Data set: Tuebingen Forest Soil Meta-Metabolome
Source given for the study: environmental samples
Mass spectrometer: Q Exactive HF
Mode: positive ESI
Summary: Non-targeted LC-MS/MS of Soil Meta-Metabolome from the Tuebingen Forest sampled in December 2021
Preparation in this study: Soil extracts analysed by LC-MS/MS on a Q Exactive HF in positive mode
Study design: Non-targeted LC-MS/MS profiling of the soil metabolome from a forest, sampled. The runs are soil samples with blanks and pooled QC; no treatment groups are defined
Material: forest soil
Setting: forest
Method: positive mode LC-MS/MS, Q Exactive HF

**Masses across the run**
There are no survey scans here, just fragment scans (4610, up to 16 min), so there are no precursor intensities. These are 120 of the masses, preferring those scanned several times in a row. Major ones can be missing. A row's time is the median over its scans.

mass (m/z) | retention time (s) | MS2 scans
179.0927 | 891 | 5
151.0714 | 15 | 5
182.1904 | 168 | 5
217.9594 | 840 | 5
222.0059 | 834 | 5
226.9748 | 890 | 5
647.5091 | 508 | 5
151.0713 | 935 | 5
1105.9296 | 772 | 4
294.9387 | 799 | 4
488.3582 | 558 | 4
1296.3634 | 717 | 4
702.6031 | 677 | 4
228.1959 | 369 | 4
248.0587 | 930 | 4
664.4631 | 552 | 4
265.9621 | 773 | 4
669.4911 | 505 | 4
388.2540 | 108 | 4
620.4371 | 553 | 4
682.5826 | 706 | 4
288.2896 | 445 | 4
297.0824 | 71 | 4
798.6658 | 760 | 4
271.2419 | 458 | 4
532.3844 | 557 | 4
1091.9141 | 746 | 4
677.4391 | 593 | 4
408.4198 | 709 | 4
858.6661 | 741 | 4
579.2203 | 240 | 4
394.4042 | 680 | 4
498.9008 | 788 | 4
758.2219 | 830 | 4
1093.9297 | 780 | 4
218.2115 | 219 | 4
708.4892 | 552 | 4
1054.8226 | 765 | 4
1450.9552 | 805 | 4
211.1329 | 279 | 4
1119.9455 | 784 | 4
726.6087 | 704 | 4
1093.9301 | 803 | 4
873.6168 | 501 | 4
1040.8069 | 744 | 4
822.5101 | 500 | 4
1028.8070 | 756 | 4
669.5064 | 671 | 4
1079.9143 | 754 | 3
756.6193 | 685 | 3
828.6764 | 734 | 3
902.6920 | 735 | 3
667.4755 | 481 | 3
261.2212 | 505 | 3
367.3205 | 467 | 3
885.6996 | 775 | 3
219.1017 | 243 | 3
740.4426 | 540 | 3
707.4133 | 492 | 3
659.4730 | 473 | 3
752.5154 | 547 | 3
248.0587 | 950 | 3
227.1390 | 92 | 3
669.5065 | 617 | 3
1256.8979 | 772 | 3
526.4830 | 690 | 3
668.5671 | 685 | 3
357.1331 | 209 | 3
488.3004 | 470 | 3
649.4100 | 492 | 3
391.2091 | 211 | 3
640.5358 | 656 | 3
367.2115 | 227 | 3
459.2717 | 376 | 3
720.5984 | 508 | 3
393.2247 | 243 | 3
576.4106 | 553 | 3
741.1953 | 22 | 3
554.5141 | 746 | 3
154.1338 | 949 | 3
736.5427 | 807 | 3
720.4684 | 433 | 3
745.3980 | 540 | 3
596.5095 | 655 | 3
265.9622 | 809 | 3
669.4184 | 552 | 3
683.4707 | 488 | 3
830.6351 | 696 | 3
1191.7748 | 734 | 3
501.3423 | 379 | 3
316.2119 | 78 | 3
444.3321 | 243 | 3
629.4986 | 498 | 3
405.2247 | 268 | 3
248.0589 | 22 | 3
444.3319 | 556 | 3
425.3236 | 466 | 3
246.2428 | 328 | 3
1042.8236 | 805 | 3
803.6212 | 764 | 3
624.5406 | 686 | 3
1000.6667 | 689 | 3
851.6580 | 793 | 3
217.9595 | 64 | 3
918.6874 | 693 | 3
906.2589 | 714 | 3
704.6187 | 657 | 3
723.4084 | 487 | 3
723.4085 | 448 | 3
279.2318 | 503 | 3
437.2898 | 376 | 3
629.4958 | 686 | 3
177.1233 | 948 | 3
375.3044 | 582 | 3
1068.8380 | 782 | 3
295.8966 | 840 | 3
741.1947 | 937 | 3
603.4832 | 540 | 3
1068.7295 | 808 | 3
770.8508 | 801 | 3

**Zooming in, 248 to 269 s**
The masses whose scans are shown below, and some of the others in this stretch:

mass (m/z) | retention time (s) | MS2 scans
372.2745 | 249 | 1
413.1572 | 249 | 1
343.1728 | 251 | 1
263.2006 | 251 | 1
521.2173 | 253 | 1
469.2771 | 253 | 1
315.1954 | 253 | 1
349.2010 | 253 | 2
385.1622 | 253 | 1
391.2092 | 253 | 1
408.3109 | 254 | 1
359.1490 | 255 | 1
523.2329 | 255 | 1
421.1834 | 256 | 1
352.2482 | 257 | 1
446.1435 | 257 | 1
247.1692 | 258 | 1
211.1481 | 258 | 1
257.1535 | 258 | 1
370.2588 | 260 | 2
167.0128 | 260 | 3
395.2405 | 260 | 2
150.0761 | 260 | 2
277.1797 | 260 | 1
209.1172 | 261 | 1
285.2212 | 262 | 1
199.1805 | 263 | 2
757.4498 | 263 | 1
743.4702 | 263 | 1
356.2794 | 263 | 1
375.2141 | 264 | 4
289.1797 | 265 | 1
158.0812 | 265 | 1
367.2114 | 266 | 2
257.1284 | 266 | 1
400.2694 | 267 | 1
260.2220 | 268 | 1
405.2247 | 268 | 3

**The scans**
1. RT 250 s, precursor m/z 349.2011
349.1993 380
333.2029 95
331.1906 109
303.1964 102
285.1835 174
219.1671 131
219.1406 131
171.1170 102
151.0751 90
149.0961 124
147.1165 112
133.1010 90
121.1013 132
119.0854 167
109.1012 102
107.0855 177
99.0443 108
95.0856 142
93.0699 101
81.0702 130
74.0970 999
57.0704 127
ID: Ion formula C20H29O5+; adduct and structure open. Confidence 0.94.
Annotated peaks: 349.1993: precursor; 331.1906: C20H27O4+; 303.1964: C19H27O3+; 171.1170: C13H15+; 151.0751: C9H11O2+; 149.0961: C10H13O+; 119.0854: C9H11+; 109.1012: C8H13+; 107.0855: C8H11+; 99.0443: C5H7O2+; 95.0856: C7H11+; 93.0699: C7H9+; 81.0702: C6H9+; 57.0704: C4H9+

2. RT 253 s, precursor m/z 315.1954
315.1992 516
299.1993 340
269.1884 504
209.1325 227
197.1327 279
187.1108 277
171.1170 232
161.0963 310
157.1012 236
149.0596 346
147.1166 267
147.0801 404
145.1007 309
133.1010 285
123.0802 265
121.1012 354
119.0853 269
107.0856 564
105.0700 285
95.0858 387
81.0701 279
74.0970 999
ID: By mass alone: 171.1170 C13H15+, 157.1012 C12H13+, 123.0802 C8H11O+, 119.0853 C9H11+, 107.0856 C8H11+, 105.0700 C8H9+, 95.0858 C7H11+, 81.0701 C6H9+.

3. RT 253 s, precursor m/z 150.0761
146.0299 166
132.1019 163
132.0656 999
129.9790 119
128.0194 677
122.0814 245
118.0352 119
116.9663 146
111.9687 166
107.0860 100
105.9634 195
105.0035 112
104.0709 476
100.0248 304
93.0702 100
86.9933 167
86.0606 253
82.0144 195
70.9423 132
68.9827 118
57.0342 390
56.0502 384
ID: Ion C5H12NO4+, likely [M+H]+ of C5H11NO4; structure open. Confidence 0.94.
Annotated peaks: 132.0656: C5H10NO3+; 122.0814: C4H12NO3+; 104.0709: C4H10NO2+; 86.0606: C4H8NO+; 57.0342: C3H5O+; 56.0502: C3H6N+

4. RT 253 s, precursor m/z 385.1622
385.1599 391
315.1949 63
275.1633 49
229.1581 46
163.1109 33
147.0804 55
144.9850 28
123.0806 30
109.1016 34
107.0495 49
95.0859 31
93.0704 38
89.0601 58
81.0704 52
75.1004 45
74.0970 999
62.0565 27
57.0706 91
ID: Ion formula C20H26NaO6+; adduct and structure open. Another ion of the same compound would help confirm this. Much of the strong signal is not assigned to this ion.

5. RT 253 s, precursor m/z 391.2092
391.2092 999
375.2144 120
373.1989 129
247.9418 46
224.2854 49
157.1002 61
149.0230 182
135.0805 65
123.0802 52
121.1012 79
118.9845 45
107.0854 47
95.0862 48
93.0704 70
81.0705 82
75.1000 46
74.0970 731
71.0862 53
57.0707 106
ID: Ion C20H32NaO6+, likely [M+Na]+ of C20H32O6; structure open.

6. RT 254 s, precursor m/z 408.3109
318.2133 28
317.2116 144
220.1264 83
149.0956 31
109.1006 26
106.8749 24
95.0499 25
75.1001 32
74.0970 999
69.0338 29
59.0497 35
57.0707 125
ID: Ion formula C24H42NO4+; adduct and structure open. Confidence 0.95.
Annotated peaks: 74.0970: C4H12N+; 57.0707: C4H9+

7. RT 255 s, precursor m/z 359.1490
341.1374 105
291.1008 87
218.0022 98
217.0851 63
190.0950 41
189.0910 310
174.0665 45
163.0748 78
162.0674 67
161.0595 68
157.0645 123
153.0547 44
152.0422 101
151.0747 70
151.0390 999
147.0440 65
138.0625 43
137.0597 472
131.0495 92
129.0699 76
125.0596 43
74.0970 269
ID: Ion C20H23O6+, likely [M+H]+ of C20H22O6; structure open. Confidence 0.91.
Candidates for C20H22O6 [M+H]+, with the chance of each: 0.04 COc1cc(C(=O)C2COC(c3ccc(O)c(OC)c3)C2C)ccc1O; 0.04 COc1cc(CC2COCC2C(=O)c2ccc(O)c(OC)c2)ccc1O; 0.03 pinoresinol, COc1cc(C2OCC3C(c4ccc(O)c(OC)c4)OCC23)ccc1O; 0.89 none of these
Annotated peaks: 189.0910: C12H13O2+; 163.0748: C10H11O2+; 161.0595: C10H9O2+; 157.0645: C11H9O+; 153.0547: C8H9O3+; 151.0747: C9H11O2+; 151.0390: C8H7O3+; 147.0440: C9H7O2+; 137.0597: C8H9O2+; 131.0495: C9H7O+; 129.0699: C10H9+; 125.0596: C7H9O2+

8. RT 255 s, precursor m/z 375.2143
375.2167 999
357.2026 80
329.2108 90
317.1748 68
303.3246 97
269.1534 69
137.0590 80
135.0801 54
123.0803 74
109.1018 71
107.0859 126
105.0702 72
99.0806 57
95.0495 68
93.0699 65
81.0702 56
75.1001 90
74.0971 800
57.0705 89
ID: Ion formula C20H32NaO5+; adduct and structure open. This scan alone may not settle the call.

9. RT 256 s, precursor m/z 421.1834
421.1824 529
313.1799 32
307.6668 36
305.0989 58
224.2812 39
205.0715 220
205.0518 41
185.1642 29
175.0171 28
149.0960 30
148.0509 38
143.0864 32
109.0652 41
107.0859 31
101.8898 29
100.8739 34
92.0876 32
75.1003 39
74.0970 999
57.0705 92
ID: Tentative composition C20H30NaO8+. Another ion of the same compound would help confirm this. Much of the strong signal is not assigned to this ion.

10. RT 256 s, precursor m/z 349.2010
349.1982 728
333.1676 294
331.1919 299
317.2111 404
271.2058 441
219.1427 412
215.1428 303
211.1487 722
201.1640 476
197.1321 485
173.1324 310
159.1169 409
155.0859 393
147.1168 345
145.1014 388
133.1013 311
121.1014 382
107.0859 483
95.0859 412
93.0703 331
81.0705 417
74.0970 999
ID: Mass differences fit H2O to 331.1919. By mass alone: 173.1324 C13H17+, 155.0859 C12H11+, 107.0859 C8H11+, 95.0859 C7H11+, 93.0703 C7H9+, 74.0970 C4H12N+.

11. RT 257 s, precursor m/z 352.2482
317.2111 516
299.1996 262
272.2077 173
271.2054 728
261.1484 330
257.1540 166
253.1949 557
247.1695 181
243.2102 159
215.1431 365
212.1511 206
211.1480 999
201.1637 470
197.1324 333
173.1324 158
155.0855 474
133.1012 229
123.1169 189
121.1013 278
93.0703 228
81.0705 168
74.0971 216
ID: Ion formula C20H34NO4+; adduct and structure open. Confidence 1.00.
Annotated peaks: 317.2111: C20H29O3+; 271.2054: C19H27O+; 257.1540: C17H21O2+; 253.1949: C19H25+; 247.1695: C16H23O2+; 243.2102: C18H27+; 201.1637: C15H21+; 173.1324: C13H17+; 155.0855: C12H11+; 93.0703: C7H9+; 81.0705: C6H9+

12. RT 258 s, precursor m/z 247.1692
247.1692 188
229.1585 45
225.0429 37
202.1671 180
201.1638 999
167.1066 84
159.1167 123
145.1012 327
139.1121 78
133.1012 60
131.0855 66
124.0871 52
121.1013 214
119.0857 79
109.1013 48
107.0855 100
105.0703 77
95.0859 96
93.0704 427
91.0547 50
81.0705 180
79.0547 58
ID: Ion formula C16H23O2+; adduct and structure open. Confidence 1.00.
Annotated peaks: 247.1692: precursor; 229.1585: C16H21O+; 201.1638: C15H21+; 167.1066: C10H15O2+; 139.1121: C9H15O+; 131.0855: C10H11+; 119.0857: C9H11+; 109.1013: C8H13+; 107.0855: C8H11+; 105.0703: C8H9+; 95.0859: C7H11+; 93.0704: C7H9+; 91.0547: C7H7+; 81.0705: C6H9+; 79.0547: C6H7+

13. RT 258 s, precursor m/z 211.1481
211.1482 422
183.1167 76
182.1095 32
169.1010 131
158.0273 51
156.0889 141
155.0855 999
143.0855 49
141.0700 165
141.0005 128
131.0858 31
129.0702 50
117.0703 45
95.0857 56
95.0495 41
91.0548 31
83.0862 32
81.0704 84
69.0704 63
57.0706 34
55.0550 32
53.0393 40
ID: Ion formula C16H19+; adduct and structure open. Confidence 0.99.
Annotated peaks: 211.1482: precursor; 183.1167: C14H15+; 169.1010: C13H13+; 155.0855: C12H11+; 143.0855: C11H11+; 141.0700: C11H9+; 129.0702: C10H9+; 117.0703: C9H9+; 95.0857: C7H11+; 81.0704: C6H9+; 69.0704: C5H9+; 53.0393: C4H5+

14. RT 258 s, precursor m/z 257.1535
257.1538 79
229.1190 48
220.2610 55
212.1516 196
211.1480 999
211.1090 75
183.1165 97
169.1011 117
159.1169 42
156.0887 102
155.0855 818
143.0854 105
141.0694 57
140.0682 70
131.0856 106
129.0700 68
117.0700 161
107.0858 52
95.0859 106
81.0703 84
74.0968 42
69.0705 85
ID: Ion formula C17H21O2+; adduct and structure open. Confidence 1.00.
Annotated peaks: 257.1538: precursor; 211.1480: C16H19+; 183.1165: C14H15+; 169.1011: C13H13+; 155.0855: C12H11+; 143.0854: C11H11+; 141.0694: C11H9+; 131.0856: C10H11+; 129.0700: C10H9+; 117.0700: C9H9+; 107.0858: C8H11+; 95.0859: C7H11+; 81.0703: C6H9+; 69.0705: C5H9+

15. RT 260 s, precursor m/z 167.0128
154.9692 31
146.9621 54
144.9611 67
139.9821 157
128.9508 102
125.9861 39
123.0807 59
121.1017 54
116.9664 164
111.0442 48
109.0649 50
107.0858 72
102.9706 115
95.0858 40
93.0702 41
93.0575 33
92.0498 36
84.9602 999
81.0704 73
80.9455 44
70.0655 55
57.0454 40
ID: Reads as inorganic or metal-containing ion. This scan alone may not settle the call. Confidence 0.78.

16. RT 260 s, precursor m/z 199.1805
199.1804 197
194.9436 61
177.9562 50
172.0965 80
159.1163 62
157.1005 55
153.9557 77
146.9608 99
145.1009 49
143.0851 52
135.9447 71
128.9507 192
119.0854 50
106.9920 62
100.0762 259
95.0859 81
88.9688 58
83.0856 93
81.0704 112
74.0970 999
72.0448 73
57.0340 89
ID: Ion C11H23N2O+, likely [M+H]+ of C11H22N2O; structure open. Confidence 0.93. Likely class: Organic carbonic acids and derivatives.
Candidates for C11H22N2O [M+H]+, with the chance of each: 0.45 3-cyclohexyl-1,1-diethylurea, CCN(CC)C(=O)NC1CCCCC1; 0.55 none of these
Annotated peaks: 199.1804: precursor; 100.0762: C5H10NO+; 95.0859: C7H11+; 83.0856: C6H11+; 81.0704: C6H9+; 74.0970: C4H12N+; 72.0448: C3H6NO+; 57.0340: C3H5O+

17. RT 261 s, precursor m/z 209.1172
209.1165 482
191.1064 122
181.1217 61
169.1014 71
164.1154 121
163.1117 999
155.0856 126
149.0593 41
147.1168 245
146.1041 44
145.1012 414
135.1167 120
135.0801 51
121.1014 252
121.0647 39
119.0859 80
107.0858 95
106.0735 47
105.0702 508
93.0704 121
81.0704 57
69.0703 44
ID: Ion formula C12H17O3+; adduct and structure open. Confidence 1.00.
Annotated peaks: 209.1165: precursor; 191.1064: C12H15O2+; 181.1217: C11H17O2+; 163.1117: C11H15O+; 155.0856: C12H11+; 149.0593: C9H9O2+; 135.0801: C9H11O+; 119.0859: C9H11+; 107.0858: C8H11+; 105.0702: C8H9+; 93.0704: C7H9+; 81.0704: C6H9+; 69.0703: C5H9+

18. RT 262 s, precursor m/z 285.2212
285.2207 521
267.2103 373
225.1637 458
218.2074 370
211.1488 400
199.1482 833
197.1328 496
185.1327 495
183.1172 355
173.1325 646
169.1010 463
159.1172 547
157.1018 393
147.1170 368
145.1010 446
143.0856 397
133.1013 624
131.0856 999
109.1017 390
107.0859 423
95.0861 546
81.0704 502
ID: Ion formula C20H29O+; adduct and structure open. Confidence 1.00.
Annotated peaks: 285.2207: precursor; 267.2103: C20H27+; 225.1637: C17H21+; 211.1488: C16H19+; 199.1482: C15H19+; 197.1328: C15H17+; 185.1327: C14H17+; 183.1172: C14H15+; 173.1325: C13H17+; 169.1010: C13H13+; 157.1018: C12H13+; 143.0856: C11H11+; 131.0856: C10H11+; 109.1017: C8H13+; 107.0859: C8H11+; 95.0861: C7H11+; 81.0704: C6H9+

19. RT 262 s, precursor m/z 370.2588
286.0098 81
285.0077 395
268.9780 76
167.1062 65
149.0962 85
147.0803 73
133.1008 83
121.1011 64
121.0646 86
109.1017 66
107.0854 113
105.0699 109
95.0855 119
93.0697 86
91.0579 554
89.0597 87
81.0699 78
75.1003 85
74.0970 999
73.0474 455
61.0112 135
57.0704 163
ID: Ion formula C20H36NO5+; adduct and structure open.

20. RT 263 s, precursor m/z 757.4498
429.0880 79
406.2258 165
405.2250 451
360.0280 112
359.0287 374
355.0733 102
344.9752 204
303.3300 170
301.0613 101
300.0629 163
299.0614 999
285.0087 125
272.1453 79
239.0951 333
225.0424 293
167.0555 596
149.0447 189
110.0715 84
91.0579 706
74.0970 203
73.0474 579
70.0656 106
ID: By mass alone: 149.0447 C5H9O5+, 110.0715 C5H8N3+, 70.0656 C4H8N+.

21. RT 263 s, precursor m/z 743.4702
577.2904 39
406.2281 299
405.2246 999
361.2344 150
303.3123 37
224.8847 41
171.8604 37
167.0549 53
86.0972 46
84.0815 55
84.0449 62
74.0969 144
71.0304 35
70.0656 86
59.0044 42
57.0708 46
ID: By mass alone: 84.0449 C4H6NO+, 74.0969 C4H12N+, 70.0656 C4H8N+.

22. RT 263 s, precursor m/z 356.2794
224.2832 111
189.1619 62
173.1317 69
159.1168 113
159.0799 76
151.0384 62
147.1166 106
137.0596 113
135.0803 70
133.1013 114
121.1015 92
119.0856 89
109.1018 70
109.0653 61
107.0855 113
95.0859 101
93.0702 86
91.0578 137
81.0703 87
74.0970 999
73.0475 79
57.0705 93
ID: Ion formula C20H38NO4+; adduct and structure open. Confidence 1.00.
Annotated peaks: 159.0799: C11H11O+; 151.0384: C8H7O3+; 137.0596: C8H9O2+; 135.0803: C9H11O+; 119.0856: C9H11+; 109.1018: C8H13+; 109.0653: C7H9O+; 107.0855: C8H11+; 95.0859: C7H11+; 93.0702: C7H9+; 81.0703: C6H9+; 57.0705: C4H9+

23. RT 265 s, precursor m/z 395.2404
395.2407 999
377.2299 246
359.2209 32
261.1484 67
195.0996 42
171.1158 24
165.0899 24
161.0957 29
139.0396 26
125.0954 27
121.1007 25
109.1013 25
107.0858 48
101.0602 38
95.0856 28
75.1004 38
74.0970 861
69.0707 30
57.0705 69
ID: Tentative composition C20H36NaO6+. Another ion of the same compound would help confirm this.

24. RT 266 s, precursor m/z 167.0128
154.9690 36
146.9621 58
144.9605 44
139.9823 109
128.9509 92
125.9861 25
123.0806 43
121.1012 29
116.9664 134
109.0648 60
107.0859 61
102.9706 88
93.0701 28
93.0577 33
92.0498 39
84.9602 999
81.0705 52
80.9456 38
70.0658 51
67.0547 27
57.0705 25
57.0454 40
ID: Reads as inorganic or metal-containing ion. This scan alone may not settle the call. Confidence 0.78.

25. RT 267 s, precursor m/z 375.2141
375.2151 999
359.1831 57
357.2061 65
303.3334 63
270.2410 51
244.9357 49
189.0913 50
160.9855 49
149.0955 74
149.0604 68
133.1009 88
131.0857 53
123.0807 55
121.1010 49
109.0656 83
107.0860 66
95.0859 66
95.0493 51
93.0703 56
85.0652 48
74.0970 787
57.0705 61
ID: Tentative composition C20H32NaO5+.

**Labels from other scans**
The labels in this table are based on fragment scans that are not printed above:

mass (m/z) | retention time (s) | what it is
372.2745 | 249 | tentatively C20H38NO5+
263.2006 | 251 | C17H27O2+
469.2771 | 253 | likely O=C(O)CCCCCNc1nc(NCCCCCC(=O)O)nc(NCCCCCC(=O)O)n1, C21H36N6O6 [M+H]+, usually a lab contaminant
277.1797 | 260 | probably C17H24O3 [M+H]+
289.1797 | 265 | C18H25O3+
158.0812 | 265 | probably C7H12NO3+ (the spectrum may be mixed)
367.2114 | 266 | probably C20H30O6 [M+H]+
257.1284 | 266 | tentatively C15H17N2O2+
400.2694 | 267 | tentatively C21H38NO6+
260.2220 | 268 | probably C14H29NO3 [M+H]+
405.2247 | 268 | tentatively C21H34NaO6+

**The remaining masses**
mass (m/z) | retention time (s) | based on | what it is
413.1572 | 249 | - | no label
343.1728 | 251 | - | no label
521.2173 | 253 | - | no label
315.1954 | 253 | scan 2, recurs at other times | no label (perhaps background, or a peak's tail)
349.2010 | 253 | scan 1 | C20H29O5+
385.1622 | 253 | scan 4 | probably C20H26NaO6+ (the spectrum may be mixed)
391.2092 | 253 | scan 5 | probably C20H32O6 [M+Na]+
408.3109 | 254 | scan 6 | C24H42NO4+
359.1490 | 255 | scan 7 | probably C20H22O6 [M+H]+
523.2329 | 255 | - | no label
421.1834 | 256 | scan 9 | tentatively C20H30NaO8+ (the spectrum may be mixed)
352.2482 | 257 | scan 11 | C20H34NO4+
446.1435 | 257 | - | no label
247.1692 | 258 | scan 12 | C16H23O2+
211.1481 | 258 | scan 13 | C16H19+
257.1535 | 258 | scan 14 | C17H21O2+
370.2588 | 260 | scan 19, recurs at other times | probably C20H36NO5+ (perhaps background, or a peak's tail)
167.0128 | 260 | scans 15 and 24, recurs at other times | probably an inorganic or metal-containing ion (perhaps background, or a peak's tail)
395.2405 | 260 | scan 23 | tentatively C20H36NaO6+
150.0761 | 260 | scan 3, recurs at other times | probably C5H11NO4 [M+H]+ (perhaps background, or a peak's tail)
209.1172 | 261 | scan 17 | C12H17O3+
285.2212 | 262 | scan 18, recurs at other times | C20H29O+ (perhaps background, or a peak's tail)
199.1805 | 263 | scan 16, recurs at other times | probably C11H22N2O [M+H]+ (perhaps background, or a peak's tail)
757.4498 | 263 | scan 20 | no label
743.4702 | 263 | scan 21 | no label
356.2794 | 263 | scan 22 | C20H38NO4+
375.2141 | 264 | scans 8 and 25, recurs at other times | probably C20H32NaO5+ (perhaps background, or a peak's tail)